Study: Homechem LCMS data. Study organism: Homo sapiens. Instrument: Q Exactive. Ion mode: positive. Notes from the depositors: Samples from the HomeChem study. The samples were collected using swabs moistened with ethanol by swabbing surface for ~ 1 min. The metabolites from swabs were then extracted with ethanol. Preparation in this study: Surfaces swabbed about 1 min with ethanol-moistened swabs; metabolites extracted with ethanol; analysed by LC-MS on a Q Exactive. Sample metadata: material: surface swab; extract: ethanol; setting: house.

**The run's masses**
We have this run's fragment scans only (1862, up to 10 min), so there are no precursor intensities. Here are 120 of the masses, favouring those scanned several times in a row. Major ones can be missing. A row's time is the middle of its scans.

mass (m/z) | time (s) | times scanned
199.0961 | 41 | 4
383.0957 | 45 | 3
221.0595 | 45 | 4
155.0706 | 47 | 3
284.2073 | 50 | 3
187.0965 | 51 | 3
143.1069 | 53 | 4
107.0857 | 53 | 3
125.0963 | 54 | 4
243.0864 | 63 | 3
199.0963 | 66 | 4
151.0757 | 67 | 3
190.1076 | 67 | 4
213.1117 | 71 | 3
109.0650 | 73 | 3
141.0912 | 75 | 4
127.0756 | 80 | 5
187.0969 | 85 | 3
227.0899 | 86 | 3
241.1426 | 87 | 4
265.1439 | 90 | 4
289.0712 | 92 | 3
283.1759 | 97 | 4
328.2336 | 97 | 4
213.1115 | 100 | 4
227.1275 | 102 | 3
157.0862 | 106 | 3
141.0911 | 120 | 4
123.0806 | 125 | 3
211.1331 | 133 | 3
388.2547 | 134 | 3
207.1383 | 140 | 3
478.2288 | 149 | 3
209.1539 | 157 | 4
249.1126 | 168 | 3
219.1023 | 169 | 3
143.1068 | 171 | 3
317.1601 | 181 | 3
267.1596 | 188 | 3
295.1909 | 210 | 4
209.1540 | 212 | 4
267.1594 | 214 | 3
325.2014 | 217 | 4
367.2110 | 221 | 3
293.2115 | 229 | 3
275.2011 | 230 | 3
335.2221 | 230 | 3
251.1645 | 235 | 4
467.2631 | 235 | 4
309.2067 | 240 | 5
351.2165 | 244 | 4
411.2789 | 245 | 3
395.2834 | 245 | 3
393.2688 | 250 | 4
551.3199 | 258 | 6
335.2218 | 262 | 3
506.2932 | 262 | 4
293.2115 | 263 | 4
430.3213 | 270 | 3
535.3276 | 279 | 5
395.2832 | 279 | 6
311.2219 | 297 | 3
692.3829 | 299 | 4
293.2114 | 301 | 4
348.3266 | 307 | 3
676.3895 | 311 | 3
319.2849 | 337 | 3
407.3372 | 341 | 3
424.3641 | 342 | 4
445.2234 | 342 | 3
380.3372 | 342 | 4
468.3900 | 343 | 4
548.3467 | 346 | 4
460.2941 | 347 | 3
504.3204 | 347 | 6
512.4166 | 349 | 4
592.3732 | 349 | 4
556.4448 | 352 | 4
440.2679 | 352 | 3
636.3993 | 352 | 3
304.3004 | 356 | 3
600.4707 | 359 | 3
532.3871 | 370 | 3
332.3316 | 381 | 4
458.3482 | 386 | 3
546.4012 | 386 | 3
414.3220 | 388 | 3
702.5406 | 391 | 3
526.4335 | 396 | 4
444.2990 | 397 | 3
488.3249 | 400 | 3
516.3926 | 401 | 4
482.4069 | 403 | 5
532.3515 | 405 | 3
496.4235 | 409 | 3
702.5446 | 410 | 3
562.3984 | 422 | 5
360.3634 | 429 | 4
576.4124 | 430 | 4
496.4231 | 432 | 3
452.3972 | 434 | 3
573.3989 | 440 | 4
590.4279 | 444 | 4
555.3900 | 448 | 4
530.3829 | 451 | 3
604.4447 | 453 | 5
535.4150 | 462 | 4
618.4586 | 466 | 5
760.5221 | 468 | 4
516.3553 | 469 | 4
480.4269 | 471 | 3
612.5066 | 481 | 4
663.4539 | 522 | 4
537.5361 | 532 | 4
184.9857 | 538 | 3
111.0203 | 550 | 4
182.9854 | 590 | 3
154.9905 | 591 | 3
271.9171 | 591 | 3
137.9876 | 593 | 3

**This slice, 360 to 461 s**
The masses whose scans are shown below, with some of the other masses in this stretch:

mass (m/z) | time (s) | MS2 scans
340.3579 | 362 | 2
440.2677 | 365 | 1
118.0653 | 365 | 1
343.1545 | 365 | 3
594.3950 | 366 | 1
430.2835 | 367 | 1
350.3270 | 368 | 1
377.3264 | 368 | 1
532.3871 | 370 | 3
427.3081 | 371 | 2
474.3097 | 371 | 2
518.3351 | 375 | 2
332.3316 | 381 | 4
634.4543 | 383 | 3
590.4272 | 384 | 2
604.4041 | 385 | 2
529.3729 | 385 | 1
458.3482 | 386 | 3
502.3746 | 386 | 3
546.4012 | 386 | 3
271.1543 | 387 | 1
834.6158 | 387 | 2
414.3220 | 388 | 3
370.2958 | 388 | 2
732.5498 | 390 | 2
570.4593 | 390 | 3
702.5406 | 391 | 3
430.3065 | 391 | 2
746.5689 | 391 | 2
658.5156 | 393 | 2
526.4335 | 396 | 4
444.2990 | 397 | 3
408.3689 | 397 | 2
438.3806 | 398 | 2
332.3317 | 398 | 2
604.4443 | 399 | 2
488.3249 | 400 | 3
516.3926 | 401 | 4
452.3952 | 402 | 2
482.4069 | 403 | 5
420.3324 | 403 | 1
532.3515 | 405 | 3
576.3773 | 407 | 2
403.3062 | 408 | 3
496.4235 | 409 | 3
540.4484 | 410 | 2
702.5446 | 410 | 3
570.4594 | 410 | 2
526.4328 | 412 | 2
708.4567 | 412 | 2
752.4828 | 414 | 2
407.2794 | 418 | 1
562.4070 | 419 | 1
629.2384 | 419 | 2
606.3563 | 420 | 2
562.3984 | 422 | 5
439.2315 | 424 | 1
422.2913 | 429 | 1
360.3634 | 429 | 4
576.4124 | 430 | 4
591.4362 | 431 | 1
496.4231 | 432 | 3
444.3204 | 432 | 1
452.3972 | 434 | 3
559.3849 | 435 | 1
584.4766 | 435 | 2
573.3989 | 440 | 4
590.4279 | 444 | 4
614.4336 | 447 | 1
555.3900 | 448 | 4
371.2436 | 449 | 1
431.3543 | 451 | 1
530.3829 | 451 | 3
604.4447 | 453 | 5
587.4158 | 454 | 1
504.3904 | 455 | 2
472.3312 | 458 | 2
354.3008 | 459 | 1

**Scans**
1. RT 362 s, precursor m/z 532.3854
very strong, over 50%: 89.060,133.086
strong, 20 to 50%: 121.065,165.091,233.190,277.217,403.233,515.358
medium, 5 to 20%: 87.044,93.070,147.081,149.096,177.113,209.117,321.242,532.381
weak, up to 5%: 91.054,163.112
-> [M+NH4]+ of C28H50O8, probably CC(C)(C)CC(C)(C)c1ccc(OCCOCCOCCOCCOCCOCCOCCO)cc1. Estimated probability 0.74. Class: Benzene and substituted derivatives.
Possible structures for C28H50O8 [M+NH4]+ (probability): CC(C)(C)CC(C)(C)c1ccc(OCCOCCOCCOCCOCCOCCOCCO)cc1, p=74%; something else, p=26%
Peak formulas, by exact mass: m/z 87.044 C4H7O2+; m/z 93.070 C7H9+; m/z 121.065 C8H9O+; m/z 147.081 C10H11O+; m/z 149.096 C10H13O+; m/z 165.091 C10H13O2+; m/z 209.117 C12H17O3+; m/z 233.190 C16H25O+ from *CCOc1ccc(C(C)(C)CC(C)(C)C)cc1; m/z 277.217 C18H29O2+ from *CCOCCOc1ccc(C(C)(C)CC(C)(C)C)cc1; m/z 403.233 C20H35O8+ from *c1ccc(OCCOCCOCCOCCOCCOCCOCCO)cc1; m/z 515.358 C28H51O8+ loss of NH3; m/z 532.381 C28H54NO8+ (precursor)

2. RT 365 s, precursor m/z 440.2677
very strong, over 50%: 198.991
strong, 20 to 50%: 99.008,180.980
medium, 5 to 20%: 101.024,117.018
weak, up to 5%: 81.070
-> [M+NH4]+ of C20H38O7S; best candidate, uncertain: Docusate, CCCCC(CC)COC(=O)CC(C(=O)OCC(CC)CCCC)S(=O)(=O)O. Estimated probability 0.65. Class: Fatty Acyls.
Possible structures for C20H38O7S [M+NH4]+ (probability): Docusate, CCCCC(CC)COC(=O)CC(C(=O)OCC(CC)CCCC)S(=O)(=O)O, p=65%; 1,4-di(octan-3-yloxy)-1,4-dioxobutane-2-sulfonic acid, CCCCCC(CC)OC(=O)CC(C(=O)OC(CC)CCCCC)S(=O)(=O)O, p=4%; 1,4-dioctoxy-1,4-dioxobutane-2-sulfonic acid, CCCCCCCCOC(=O)CC(C(=O)OCCCCCCCC)S(=O)(=O)O, p=3%; something else, p=28%
Peak formulas, by exact mass: m/z 99.008 C4H3O3+; m/z 101.024 C4H5O3+; m/z 117.018 C4H5O4+; m/z 180.980 C4H5O6S+; m/z 198.991 C4H7O7S+

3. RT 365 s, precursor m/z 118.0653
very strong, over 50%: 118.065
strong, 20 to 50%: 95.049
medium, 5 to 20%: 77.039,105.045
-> Ion formula probably C8H8N+.

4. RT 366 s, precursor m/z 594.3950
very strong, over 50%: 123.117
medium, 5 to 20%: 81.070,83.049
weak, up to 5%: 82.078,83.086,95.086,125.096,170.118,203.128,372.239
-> Formula candidates: C40H52NO3+, score 0.47. Small ions: 123.117 C9H15+, 83.049 C5H7O+, 81.070 C6H9+.

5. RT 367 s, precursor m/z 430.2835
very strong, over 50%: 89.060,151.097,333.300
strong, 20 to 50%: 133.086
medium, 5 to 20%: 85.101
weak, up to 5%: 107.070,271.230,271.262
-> Likely 2-[2-(2-tridecoxyethoxy)ethoxy]ethyl hydrogen sulfate, CCCCCCCCCCCCCOCCOCCOCCOS(=O)(=O)O or a close isomer (C19H40O7S, [M+NH4]+). Estimated probability 0.72. Class: Organic sulfuric acids and derivatives.
Peak formulas, by exact mass: m/z 85.101 C6H13+; m/z 89.060 C4H9O2+; m/z 107.070 C4H11O3+; m/z 133.086 C6H13O3+; m/z 151.097 C6H15O4+; m/z 333.300 C19H41O4+ loss of H3NO3S

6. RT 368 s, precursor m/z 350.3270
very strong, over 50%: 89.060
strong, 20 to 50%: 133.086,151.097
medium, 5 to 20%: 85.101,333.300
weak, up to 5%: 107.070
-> Tentatively 2-[2-(2-tridecoxyethoxy)ethoxy]ethanol, CCCCCCCCCCCCCOCCOCCOCCO or a related isomer (C19H40O4, [M+NH4]+). Estimated probability 0.58. Class: Organooxygen compounds.
Peak formulas, by exact mass: m/z 85.101 C6H13+; m/z 107.070 C4H11O3+; m/z 151.097 C6H15O4+; m/z 333.300 C19H41O4+ loss of NH3

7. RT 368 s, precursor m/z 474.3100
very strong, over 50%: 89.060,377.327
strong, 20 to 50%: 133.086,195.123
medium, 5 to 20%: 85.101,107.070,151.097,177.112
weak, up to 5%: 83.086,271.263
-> Tentatively CCCCCCCCCCCCCOCCOCCOCCOCCOS(=O)(=O)O or a related isomer (C21H44O8S, [M+NH4]+). Estimated probability 0.63.
Peak formulas, by exact mass: m/z 85.101 C6H13+; m/z 89.060 C4H9O2+; m/z 107.070 C4H11O3+; m/z 133.086 C6H13O3+; m/z 151.097 C6H15O4+; m/z 177.112 C8H17O4+; m/z 195.123 C8H19O5+; m/z 377.327 C21H45O5+ loss of H3NO3S

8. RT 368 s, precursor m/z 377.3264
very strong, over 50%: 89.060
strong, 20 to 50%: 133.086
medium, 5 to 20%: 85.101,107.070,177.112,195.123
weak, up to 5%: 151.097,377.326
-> Tentatively 2-[2-[2-(2-tridecoxyethoxy)ethoxy]ethoxy]ethanol, CCCCCCCCCCCCCOCCOCCOCCOCCO or a related isomer (C21H44O5, [M+H]+). Estimated probability 0.62.
Peak formulas, by exact mass: m/z 85.101 C6H13+; m/z 107.070 C4H11O3+; m/z 151.097 C6H15O4+; m/z 195.123 C8H19O5+; m/z 377.326 C21H45O5+ (precursor)

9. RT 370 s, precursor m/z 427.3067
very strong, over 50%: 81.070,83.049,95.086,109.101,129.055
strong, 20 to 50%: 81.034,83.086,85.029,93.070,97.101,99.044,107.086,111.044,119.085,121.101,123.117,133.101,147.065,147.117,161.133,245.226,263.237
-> Ion C24H43O6+, likely [M+H]+ of C24H42O6; structure open. Estimated probability 0.84. Class: Fatty Acyls.
Possible structures for C24H42O6 [M+H]+ (probability): CCCCCC=CCC=CCCCCCCCC(=O)OCC(O)C1OCC(O)C1O, p=19%; CCCCCC=CCC=CCCCCCCCC(=O)OC(CO)C1OCC(O)C1O, p=4%; CCCCCCC(O)CC=CCCCCCCCC(=O)OC1COC2C(O)COC12, p=4%; something else, p=73%
Peak formulas, by exact mass: m/z 81.034 C5H5O+; m/z 81.070 C6H9+; m/z 83.049 C5H7O+; m/z 83.086 C6H11+; m/z 85.029 C4H5O2+; m/z 93.070 C7H9+; m/z 95.086 C7H11+; m/z 97.101 C7H13+; m/z 99.044 C5H7O2+; m/z 107.086 C8H11+; m/z 109.101 C8H13+; m/z 111.044 C6H7O2+; m/z 119.085 C9H11+; m/z 121.101 C9H13+; m/z 123.117 C9H15+; m/z 129.055 C6H9O3+; m/z 133.101 C10H13+; m/z 147.065 C6H11O4+; m/z 147.117 C11H15+; m/z 161.133 C12H17+; m/z 245.226 C18H29+; m/z 263.237 C18H31O+

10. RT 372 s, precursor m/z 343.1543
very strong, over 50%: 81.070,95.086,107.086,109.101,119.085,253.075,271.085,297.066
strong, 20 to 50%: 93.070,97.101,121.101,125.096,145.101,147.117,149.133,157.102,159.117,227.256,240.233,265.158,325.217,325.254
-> Ion formula probably C20H23O5+. Estimated probability 0.79.
Peak formulas, by exact mass: m/z 81.070 C6H9+; m/z 93.070 C7H9+; m/z 95.086 C7H11+; m/z 97.101 C7H13+; m/z 107.086 C8H11+; m/z 109.101 C8H13+; m/z 119.085 C9H11+; m/z 121.101 C9H13+; m/z 125.096 C8H13O+; m/z 145.101 C11H13+; m/z 147.117 C11H15+; m/z 149.133 C11H17+; m/z 157.102 C12H13+; m/z 159.117 C12H15+; m/z 265.158 C19H21O+ loss of CH2O4

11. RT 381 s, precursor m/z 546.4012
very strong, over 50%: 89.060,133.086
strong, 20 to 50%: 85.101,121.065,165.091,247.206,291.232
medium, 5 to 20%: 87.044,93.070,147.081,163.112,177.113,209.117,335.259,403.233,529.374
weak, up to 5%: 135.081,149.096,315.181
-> Tentatively CCCCCCCCCc1ccc(OCCOCCOCCOCCOCCOCCOCCO)cc1 or a related isomer (C29H52O8, [M+NH4]+). Estimated probability 0.52. Class: Benzene and substituted derivatives.
Possible structures for C29H52O8 [M+NH4]+ (probability): CCCCCCCCCc1ccc(OCCOCCOCCOCCOCCOCCOCCO)cc1, p=22%; CCCCCCC(C)(C)c1ccc(OCCOCCOCCOCCOCCOCCOCCO)cc1, p=18%; something else, p=60%
Peak formulas, by exact mass: m/z 85.101 C6H13+; m/z 87.044 C4H7O2+; m/z 93.070 C7H9+; m/z 121.065 C8H9O+; m/z 135.081 C9H11O+; m/z 147.081 C10H11O+; m/z 163.112 C11H15O+; m/z 165.091 C10H13O2+; m/z 209.117 C12H17O3+; m/z 247.206 C17H27O+; m/z 291.232 C19H31O2+; m/z 403.233 C20H35O8+; m/z 529.374 C29H53O8+ loss of NH3

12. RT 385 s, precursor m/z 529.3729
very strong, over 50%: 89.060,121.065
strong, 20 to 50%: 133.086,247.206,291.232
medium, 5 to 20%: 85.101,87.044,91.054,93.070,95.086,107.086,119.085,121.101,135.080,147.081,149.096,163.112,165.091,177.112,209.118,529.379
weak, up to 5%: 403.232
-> Comes out with scan 11, and together they fit one molecule, C29H52O8, as [M+NH4]+ there and [M+H]+ here. The ion is then C29H53O8+.
Peak formulas, by exact mass: m/z 85.101 C6H13+; m/z 87.044 C4H7O2+; m/z 91.054 C7H7+; m/z 93.070 C7H9+; m/z 95.086 C7H11+; m/z 107.086 C8H11+; m/z 119.085 C9H11+; m/z 121.065 C8H9O+; m/z 121.101 C9H13+; m/z 135.080 C9H11O+; m/z 147.081 C10H11O+; m/z 149.096 C10H13O+; m/z 163.112 C11H15O+; m/z 165.091 C10H13O2+; m/z 209.118 C12H17O3+; m/z 247.206 C17H27O+; m/z 291.232 C19H31O2+; m/z 403.232 C20H35O8+; m/z 529.379 C29H53O8+ (precursor)

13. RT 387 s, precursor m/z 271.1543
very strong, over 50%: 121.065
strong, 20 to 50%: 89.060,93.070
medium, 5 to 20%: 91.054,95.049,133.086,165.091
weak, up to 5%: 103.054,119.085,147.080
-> [M+H]+ of C14H22O5, probably 2-[2-[2-(2-phenoxyethoxy)ethoxy]ethoxy]ethanol, OCCOCCOCCOCCOc1ccccc1. Estimated probability 0.77. Class: Phenol ethers.
Possible structures for C14H22O5 [M+H]+ (probability): 2-[2-[2-(2-phenoxyethoxy)ethoxy]ethoxy]ethanol, OCCOCCOCCOCCOc1ccccc1, p=77%; something else, p=23%
Peak formulas, by exact mass: m/z 89.060 C4H9O2+ from *CCOCCO; m/z 91.054 C7H7+; m/z 93.070 C7H9+; m/z 95.049 C6H7O+ from *Oc1ccccc1; m/z 103.054 C8H7+; m/z 121.065 C8H9O+ from *CCOc1ccccc1; m/z 133.086 C6H13O3+ from *CCOCCOCCO; m/z 147.080 C10H11O+; m/z 165.091 C10H13O2+ from *CCOCCOc1ccccc1

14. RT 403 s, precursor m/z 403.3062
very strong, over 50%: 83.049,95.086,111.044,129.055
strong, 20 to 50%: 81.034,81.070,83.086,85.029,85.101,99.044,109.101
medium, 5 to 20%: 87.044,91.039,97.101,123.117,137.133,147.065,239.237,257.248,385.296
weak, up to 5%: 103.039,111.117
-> Ion formula C22H43O6+; adduct and structure open. Estimated probability 1.00.
Peak formulas, by exact mass: m/z 81.034 C5H5O+; m/z 81.070 C6H9+; m/z 83.049 C5H7O+; m/z 83.086 C6H11+; m/z 85.029 C4H5O2+; m/z 85.101 C6H13+; m/z 87.044 C4H7O2+; m/z 91.039 C3H7O3+; m/z 95.086 C7H11+; m/z 97.101 C7H13+; m/z 99.044 C5H7O2+; m/z 109.101 C8H13+; m/z 111.044 C6H7O2+; m/z 123.117 C9H15+; m/z 129.055 C6H9O3+; m/z 137.133 C10H17+; m/z 147.065 C6H11O4+; m/z 239.237 C16H31O+; m/z 257.248 C16H33O2+; m/z 385.296 C22H41O5+ loss of H2O

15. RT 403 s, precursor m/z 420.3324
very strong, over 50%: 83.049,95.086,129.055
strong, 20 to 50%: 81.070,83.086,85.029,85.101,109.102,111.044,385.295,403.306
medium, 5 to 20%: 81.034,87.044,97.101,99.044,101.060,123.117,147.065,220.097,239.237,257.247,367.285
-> Tentatively Span 40, CCCCCCCCCCCCCCCC(=O)OCC(O)C1OCC(O)C1O or a related isomer (C22H42O6, [M+NH4]+). Estimated probability 0.51. Class: Fatty Acyls.
Peak formulas, by exact mass: m/z 81.034 C5H5O+; m/z 81.070 C6H9+; m/z 83.049 C5H7O+; m/z 83.086 C6H11+; m/z 85.029 C4H5O2+; m/z 85.101 C6H13+; m/z 87.044 C4H7O2+; m/z 95.086 C7H11+; m/z 97.101 C7H13+; m/z 99.044 C5H7O2+; m/z 101.060 C5H9O2+; m/z 109.102 C8H13+; m/z 111.044 C6H7O2+; m/z 123.117 C9H15+; m/z 129.055 C6H9O3+; m/z 147.065 C6H11O4+; m/z 239.237 C16H31O+; m/z 257.247 C16H33O2+; m/z 367.285 C22H39O4+ loss of 2 H2O + NH3; m/z 385.295 C22H41O5+ loss of H2O + NH3; m/z 403.306 C22H43O6+ loss of NH3

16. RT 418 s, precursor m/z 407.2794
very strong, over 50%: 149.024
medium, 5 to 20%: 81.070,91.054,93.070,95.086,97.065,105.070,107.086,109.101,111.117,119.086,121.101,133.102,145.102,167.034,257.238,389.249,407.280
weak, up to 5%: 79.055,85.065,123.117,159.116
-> Ion C24H39O5+, likely [M+H]+ of C24H38O5; structure open. Estimated probability 0.91.
Peak formulas, by exact mass: m/z 79.055 C6H7+; m/z 81.070 C6H9+; m/z 85.065 C5H9O+; m/z 91.054 C7H7+; m/z 93.070 C7H9+; m/z 95.086 C7H11+; m/z 97.065 C6H9O+; m/z 105.070 C8H9+; m/z 107.086 C8H11+; m/z 109.101 C8H13+; m/z 111.117 C8H15+; m/z 119.086 C9H11+; m/z 121.101 C9H13+; m/z 123.117 C9H15+; m/z 133.102 C10H13+; m/z 145.102 C11H13+; m/z 149.024 C8H5O3+; m/z 159.116 C12H15+; m/z 167.034 C8H7O4+; m/z 407.280 C24H39O5+ (precursor)

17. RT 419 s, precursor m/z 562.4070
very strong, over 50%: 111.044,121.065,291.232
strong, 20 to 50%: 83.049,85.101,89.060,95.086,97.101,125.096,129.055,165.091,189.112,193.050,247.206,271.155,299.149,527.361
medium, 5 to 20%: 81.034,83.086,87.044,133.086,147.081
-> Formula candidates: C28H56N3O8+, score 0.27. Small ions: 133.086 C6H13O3+, 129.055 C6H9O3+, 125.096 C8H13O+, 121.065 C8H9O+, 111.044 C6H7O2+, 97.101 C7H13+, 95.086 C7H11+, 89.060 C4H9O2+, 87.044 C4H7O2+, 85.101 C6H13+, 83.086 C6H11+, 83.049 C5H7O+, 81.034 C5H5O+. Often a marker: 133.086 (polyethylene glycol unit), 89.060 (polyethylene glycol unit); isomers are possible.

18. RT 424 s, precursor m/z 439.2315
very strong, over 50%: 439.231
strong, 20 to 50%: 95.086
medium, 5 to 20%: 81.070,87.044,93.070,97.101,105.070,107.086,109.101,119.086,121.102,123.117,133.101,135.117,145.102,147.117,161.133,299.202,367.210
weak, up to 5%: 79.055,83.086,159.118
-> Ion C21H36NaO8+, likely [M+Na]+ of C21H36O8; structure open. Another ion of the same compound would help confirm this. Estimated probability 0.87.
Peak formulas, by exact mass: m/z 79.055 C6H7+; m/z 81.070 C6H9+; m/z 83.086 C6H11+; m/z 87.044 C4H7O2+; m/z 93.070 C7H9+; m/z 95.086 C7H11+; m/z 97.101 C7H13+; m/z 105.070 C8H9+; m/z 107.086 C8H11+; m/z 109.101 C8H13+; m/z 119.086 C9H11+; m/z 121.102 C9H13+; m/z 123.117 C9H15+; m/z 133.101 C10H13+; m/z 135.117 C10H15+; m/z 145.102 C11H13+; m/z 147.117 C11H15+; m/z 159.118 C12H15+; m/z 161.133 C12H17+; m/z 299.202 C20H27O2+; m/z 367.210 C18H32NaO6+ loss of C3H4O2; m/z 439.231 C21H36NaO8+ (precursor)

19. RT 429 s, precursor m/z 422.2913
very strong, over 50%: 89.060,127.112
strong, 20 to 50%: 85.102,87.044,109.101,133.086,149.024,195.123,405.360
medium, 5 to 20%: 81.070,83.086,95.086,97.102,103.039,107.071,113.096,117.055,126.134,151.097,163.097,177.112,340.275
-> Ion formula probably C24H40NO5+. Estimated probability 0.53.
Peak formulas, by exact mass: m/z 81.070 C6H9+; m/z 83.086 C6H11+; m/z 85.102 C6H13+; m/z 87.044 C4H7O2+; m/z 95.086 C7H11+; m/z 97.102 C7H13+; m/z 103.039 C4H7O3+; m/z 107.071 C4H11O3+; m/z 109.101 C8H13+; m/z 113.096 C7H13O+; m/z 117.055 C5H9O3+; m/z 127.112 C8H15O+; m/z 149.024 C8H5O3+; m/z 151.097 C6H15O4+; m/z 163.097 C7H15O4+; m/z 195.123 C8H19O5+

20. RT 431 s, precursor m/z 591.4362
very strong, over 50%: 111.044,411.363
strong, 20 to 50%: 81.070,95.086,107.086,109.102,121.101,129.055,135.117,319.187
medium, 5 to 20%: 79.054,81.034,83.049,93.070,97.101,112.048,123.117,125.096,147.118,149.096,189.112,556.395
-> Formula candidates: C34H59N2O6+, score 0.19. Small ions: 149.096 C10H13O+, 147.118 C11H15+, 135.117 C10H15+, 129.055 C6H9O3+, 125.096 C8H13O+, 123.117 C9H15+, 121.101 C9H13+, 111.044 C6H7O2+, 109.102 C8H13+, 107.086 C8H11+, 97.101 C7H13+, 95.086 C7H11+, 93.070 C7H9+, 83.049 C5H7O+, 81.070 C6H9+, 81.034 C5H5O+, 79.054 C6H7+.

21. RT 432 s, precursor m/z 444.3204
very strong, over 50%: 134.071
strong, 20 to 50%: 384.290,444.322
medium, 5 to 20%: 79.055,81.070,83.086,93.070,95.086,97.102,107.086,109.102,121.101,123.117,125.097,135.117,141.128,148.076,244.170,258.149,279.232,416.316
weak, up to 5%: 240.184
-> Small ions: 141.128 C9H17O+, 135.117 C10H15+, 134.071 C7H8N3+, 125.097 C8H13O+, 123.117 C9H15+, 121.101 C9H13+, 109.102 C8H13+, 107.086 C8H11+, 97.102 C7H13+, 95.086 C7H11+, 93.070 C7H9+, 83.086 C6H11+, 81.070 C6H9+, 79.055 C6H7+.

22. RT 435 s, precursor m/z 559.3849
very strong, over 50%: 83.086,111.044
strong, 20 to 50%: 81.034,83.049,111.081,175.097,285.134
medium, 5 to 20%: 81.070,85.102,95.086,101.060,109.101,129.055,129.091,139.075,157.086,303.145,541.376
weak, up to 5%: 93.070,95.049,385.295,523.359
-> Ion C30H55O9+, likely [M+H]+ of C30H54O9; structure open. Estimated probability 0.79.
Peak formulas, by exact mass: m/z 81.034 C5H5O+; m/z 81.070 C6H9+; m/z 83.049 C5H7O+; m/z 83.086 C6H11+; m/z 85.102 C6H13+; m/z 93.070 C7H9+; m/z 95.049 C6H7O+; m/z 95.086 C7H11+; m/z 101.060 C5H9O2+; m/z 109.101 C8H13+; m/z 111.044 C6H7O2+; m/z 111.081 C7H11O+; m/z 129.055 C6H9O3+; m/z 129.091 C7H13O2+; m/z 139.075 C8H11O2+; m/z 157.086 C8H13O3+; m/z 175.097 C8H15O4+; m/z 285.134 C14H21O6+; m/z 303.145 C14H23O7+; m/z 385.295 C22H41O5+; m/z 541.376 C30H53O8+ loss of H2O

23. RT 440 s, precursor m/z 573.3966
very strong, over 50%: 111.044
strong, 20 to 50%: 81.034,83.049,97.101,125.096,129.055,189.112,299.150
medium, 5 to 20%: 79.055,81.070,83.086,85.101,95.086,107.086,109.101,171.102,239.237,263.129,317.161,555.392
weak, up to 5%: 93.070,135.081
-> Formula candidates: C38H53O4+, score 0.10. Small ions: 171.102 C9H15O3+, 129.055 C6H9O3+, 125.096 C8H13O+, 111.044 C6H7O2+, 109.101 C8H13+, 107.086 C8H11+, 97.101 C7H13+, 95.086 C7H11+, 85.101 C6H13+, 83.086 C6H11+, 83.049 C5H7O+, 81.070 C6H9+, 81.034 C5H5O+, 79.055 C6H7+.

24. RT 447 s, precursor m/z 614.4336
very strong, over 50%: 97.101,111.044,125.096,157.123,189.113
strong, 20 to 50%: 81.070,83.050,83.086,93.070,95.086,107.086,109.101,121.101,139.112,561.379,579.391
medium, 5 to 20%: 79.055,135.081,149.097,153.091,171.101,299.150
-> Formula candidates: C37H61NO4P+, score 0.12. Small ions: 157.123 C9H17O2+, 149.097 C10H13O+, 139.112 C9H15O+, 135.081 C9H11O+, 125.096 C8H13O+, 121.101 C9H13+, 111.044 C6H7O2+, 109.101 C8H13+, 107.086 C8H11+, 97.101 C7H13+, 95.086 C7H11+, 93.070 C7H9+, 83.086 C6H11+, 83.050 C5H7O+, 81.070 C6H9+, 79.055 C6H7+.

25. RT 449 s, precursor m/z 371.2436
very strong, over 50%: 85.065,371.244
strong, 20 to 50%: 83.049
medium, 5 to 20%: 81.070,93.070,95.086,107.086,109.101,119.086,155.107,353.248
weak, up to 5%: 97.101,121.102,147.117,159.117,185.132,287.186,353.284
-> Ion formula probably C20H35O6+. Estimated probability 0.72.
Peak formulas, by exact mass: m/z 81.070 C6H9+; m/z 83.049 C5H7O+; m/z 85.065 C5H9O+; m/z 93.070 C7H9+; m/z 95.086 C7H11+; m/z 107.086 C8H11+; m/z 109.101 C8H13+; m/z 119.086 C9H11+; m/z 121.102 C9H13+; m/z 155.107 C9H15O2+; m/z 159.117 C12H15+; m/z 287.186 C15H27O5+ loss of C5H8O; m/z 371.244 C20H35O6+ (precursor)

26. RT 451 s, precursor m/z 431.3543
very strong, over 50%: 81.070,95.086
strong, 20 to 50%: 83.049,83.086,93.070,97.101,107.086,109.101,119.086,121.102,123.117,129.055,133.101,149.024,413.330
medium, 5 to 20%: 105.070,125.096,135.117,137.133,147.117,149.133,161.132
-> Ion formula C28H47O3+; adduct and structure open. Estimated probability 0.98.
Peak formulas, by exact mass: m/z 81.070 C6H9+; m/z 83.049 C5H7O+; m/z 83.086 C6H11+; m/z 93.070 C7H9+; m/z 95.086 C7H11+; m/z 97.101 C7H13+; m/z 105.070 C8H9+; m/z 107.086 C8H11+; m/z 109.101 C8H13+; m/z 119.086 C9H11+; m/z 121.102 C9H13+; m/z 123.117 C9H15+; m/z 125.096 C8H13O+; m/z 129.055 C6H9O3+; m/z 133.101 C10H13+; m/z 135.117 C10H15+; m/z 137.133 C10H17+; m/z 147.117 C11H15+; m/z 149.024 C8H5O3+; m/z 149.133 C11H17+; m/z 161.132 C12H17+

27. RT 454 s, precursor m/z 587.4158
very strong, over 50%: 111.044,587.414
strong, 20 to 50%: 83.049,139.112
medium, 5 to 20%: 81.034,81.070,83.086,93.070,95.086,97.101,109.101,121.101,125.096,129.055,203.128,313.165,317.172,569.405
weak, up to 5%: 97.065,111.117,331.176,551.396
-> Ion C32H59O9+, likely [M+H]+ of C32H58O9; structure open. Estimated probability 0.82.
Peak formulas, by exact mass: m/z 81.034 C5H5O+; m/z 81.070 C6H9+; m/z 83.049 C5H7O+; m/z 83.086 C6H11+; m/z 93.070 C7H9+; m/z 95.086 C7H11+; m/z 97.065 C6H9O+; m/z 97.101 C7H13+; m/z 109.101 C8H13+; m/z 111.044 C6H7O2+; m/z 111.117 C8H15+; m/z 121.101 C9H13+; m/z 125.096 C8H13O+; m/z 129.055 C6H9O3+; m/z 139.112 C9H15O+; m/z 203.128 C10H19O4+; m/z 313.165 C16H25O6+; m/z 331.176 C16H27O7+; m/z 551.396 C32H55O7+ loss of 2 H2O; m/z 569.405 C32H57O8+ loss of H2O; m/z 587.414 C32H59O9+ (precursor)

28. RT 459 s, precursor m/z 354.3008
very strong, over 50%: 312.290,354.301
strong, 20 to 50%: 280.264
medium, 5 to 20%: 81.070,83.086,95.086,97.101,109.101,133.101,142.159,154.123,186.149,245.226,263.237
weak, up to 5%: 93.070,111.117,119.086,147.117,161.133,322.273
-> Ion formula C21H40NO3+; adduct and structure open. Estimated probability 0.98.
Peak formulas, by exact mass: m/z 81.070 C6H9+; m/z 83.086 C6H11+; m/z 95.086 C7H11+; m/z 97.101 C7H13+; m/z 109.101 C8H13+; m/z 133.101 C10H13+; m/z 142.159 C9H20N+; m/z 154.123 C9H16NO+; m/z 186.149 C10H20NO2+; m/z 245.226 C18H29+; m/z 263.237 C18H31O+ loss of C3H9NO2; m/z 280.264 C18H34NO+ loss of C3H6O2; m/z 312.290 C19H38NO2+ loss of C2H2O; m/z 354.301 C21H40NO3+ (precursor)

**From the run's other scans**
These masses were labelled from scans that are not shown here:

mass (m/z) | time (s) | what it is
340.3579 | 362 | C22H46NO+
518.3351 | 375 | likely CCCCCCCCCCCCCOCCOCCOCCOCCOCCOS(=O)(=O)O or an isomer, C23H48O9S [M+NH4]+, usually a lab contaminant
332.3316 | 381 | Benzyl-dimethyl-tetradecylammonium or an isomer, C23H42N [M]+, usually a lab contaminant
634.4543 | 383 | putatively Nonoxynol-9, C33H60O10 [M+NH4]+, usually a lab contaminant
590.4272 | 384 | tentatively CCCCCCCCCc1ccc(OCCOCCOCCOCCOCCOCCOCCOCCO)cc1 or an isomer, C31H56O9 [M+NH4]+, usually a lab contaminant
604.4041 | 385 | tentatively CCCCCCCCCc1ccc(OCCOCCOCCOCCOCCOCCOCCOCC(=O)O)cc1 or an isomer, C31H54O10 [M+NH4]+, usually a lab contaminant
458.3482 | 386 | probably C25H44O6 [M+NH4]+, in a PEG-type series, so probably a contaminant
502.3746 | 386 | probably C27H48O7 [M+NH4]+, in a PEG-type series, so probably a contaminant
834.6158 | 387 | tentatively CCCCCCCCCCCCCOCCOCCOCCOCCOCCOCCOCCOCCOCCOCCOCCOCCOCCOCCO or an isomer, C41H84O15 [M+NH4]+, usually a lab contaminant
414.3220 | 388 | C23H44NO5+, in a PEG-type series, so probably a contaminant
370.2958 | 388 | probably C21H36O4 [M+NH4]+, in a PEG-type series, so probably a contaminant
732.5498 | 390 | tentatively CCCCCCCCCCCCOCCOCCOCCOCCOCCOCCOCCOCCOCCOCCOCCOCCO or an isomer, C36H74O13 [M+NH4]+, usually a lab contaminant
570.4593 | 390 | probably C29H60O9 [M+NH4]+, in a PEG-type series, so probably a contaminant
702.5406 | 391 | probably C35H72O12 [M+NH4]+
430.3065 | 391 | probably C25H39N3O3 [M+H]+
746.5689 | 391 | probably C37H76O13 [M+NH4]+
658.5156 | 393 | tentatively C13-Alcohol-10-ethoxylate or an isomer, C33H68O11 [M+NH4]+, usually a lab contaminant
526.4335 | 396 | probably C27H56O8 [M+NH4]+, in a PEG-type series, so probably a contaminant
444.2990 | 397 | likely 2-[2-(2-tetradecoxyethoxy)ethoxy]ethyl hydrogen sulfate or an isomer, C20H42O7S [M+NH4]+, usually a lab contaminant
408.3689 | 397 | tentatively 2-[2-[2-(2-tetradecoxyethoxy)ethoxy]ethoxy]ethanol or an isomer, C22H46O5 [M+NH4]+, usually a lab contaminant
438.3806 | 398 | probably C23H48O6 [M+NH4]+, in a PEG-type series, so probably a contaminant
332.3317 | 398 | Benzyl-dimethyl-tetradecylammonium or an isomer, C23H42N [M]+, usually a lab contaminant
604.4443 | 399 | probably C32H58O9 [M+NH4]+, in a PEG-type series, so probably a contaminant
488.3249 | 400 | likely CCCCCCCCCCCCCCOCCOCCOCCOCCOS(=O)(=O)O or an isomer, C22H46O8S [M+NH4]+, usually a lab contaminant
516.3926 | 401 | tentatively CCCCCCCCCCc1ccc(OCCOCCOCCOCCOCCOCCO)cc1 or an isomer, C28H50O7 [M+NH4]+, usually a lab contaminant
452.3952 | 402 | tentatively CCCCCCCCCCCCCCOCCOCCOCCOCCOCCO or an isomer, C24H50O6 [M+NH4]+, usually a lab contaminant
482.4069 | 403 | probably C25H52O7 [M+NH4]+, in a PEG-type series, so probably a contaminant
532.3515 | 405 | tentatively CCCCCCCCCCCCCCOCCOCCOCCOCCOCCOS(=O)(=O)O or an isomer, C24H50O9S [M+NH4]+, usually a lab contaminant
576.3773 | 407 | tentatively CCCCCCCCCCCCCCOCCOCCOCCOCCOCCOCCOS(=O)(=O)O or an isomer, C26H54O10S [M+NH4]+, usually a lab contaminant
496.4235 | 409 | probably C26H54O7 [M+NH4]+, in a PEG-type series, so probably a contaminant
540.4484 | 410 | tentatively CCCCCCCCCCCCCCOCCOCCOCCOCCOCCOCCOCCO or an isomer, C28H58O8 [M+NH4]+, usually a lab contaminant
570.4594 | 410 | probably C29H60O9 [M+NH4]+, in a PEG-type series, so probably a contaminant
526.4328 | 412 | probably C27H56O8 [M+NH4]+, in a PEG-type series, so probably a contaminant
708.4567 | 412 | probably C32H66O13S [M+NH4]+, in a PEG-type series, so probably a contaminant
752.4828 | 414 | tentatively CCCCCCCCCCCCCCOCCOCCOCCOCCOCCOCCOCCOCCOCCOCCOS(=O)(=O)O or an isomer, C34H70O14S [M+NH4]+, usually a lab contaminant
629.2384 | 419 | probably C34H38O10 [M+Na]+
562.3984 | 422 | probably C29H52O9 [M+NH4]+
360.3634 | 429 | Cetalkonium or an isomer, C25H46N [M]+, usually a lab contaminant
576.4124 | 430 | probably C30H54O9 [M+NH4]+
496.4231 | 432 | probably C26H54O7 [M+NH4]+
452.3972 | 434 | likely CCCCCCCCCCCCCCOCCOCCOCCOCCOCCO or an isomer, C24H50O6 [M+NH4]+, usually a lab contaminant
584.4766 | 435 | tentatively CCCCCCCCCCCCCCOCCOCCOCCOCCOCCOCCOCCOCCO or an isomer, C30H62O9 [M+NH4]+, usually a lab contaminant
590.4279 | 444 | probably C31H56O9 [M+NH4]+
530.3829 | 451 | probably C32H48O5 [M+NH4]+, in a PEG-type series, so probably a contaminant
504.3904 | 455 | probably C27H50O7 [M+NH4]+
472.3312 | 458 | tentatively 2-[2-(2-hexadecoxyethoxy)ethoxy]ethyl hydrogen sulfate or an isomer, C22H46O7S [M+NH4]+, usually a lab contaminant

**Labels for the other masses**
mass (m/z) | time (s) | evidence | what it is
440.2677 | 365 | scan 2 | tentatively Docusate, C20H38O7S [M+NH4]+, usually a lab contaminant
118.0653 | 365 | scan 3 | tentatively C8H8N+
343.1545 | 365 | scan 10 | tentatively C20H23O5+
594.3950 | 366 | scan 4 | not assigned
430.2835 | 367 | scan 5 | likely 2-[2-(2-tridecoxyethoxy)ethoxy]ethyl hydrogen sulfate or an isomer, C19H40O7S [M+NH4]+, usually a lab contaminant
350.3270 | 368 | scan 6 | tentatively 2-[2-(2-tridecoxyethoxy)ethoxy]ethanol or an isomer, C19H40O4 [M+NH4]+, usually a lab contaminant
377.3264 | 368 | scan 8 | tentatively 2-[2-[2-(2-tridecoxyethoxy)ethoxy]ethoxy]ethanol or an isomer, C21H44O5 [M+H]+, usually a lab contaminant
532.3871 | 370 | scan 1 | likely CC(C)(C)CC(C)(C)c1ccc(OCCOCCOCCOCCOCCOCCOCCO)cc1, C28H50O8 [M+NH4]+, usually a lab contaminant
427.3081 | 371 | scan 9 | probably C24H42O6 [M+H]+
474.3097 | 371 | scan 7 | tentatively CCCCCCCCCCCCCOCCOCCOCCOCCOS(=O)(=O)O or an isomer, C21H44O8S [M+NH4]+, usually a lab contaminant
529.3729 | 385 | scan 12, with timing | probably [M+H]+ of the molecule that gives 546.4012 (tentatively CCCCCCCCCc1ccc(OCCOCCOCCOCCOCCOCCOCCO)cc1 or an isomer), usually a lab contaminant
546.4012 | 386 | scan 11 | tentatively CCCCCCCCCc1ccc(OCCOCCOCCOCCOCCOCCOCCO)cc1 or an isomer, C29H52O8 [M+NH4]+, usually a lab contaminant
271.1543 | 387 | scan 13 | likely 2-[2-[2-(2-phenoxyethoxy)ethoxy]ethoxy]ethanol, C14H22O5 [M+H]+, usually a lab contaminant
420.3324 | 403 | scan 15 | tentatively Span 40 or an isomer, C22H42O6 [M+NH4]+, usually a lab contaminant
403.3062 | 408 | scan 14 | C22H43O6+
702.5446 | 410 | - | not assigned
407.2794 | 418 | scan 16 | probably C24H38O5 [M+H]+
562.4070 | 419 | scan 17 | not assigned
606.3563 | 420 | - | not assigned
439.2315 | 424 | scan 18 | probably C21H36O8 [M+Na]+
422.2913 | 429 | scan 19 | tentatively C24H40NO5+
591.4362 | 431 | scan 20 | not assigned
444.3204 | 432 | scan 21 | not assigned
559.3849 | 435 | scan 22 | probably C30H54O9 [M+H]+
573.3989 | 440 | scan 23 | not assigned
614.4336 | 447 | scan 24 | not assigned
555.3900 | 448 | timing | probably [M+H-H2O]+ of the molecule that gives 590.4279 (C31H56O9)
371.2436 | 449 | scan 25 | tentatively C20H35O6+
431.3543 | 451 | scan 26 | C28H47O3+
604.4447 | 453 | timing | probably [M+NH4]+ of the molecule that gives 587.4158 (C32H58O9)
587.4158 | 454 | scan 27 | probably C32H58O9 [M+H]+
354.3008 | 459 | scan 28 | C21H40NO3+

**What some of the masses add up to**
- At 386 s, 2 masses probably come from one molecule, tentatively CCCCCCCCCc1ccc(OCCOCCOCCOCCOCCOCCOCCO)cc1 or an isomer (C29H52O8), usually a lab contaminant: 546.4012 [M+NH4]+ and 529.3729 [M+H]+.
- At 444 s, 2 masses probably come from one molecule, C31H56O9: 590.4279 [M+NH4]+ and 555.3900 [M+H-H2O]+.
- At 454 s, 2 masses probably come from one molecule, C32H58O9: 587.4158 [M+H]+ and 604.4447 [M+NH4]+.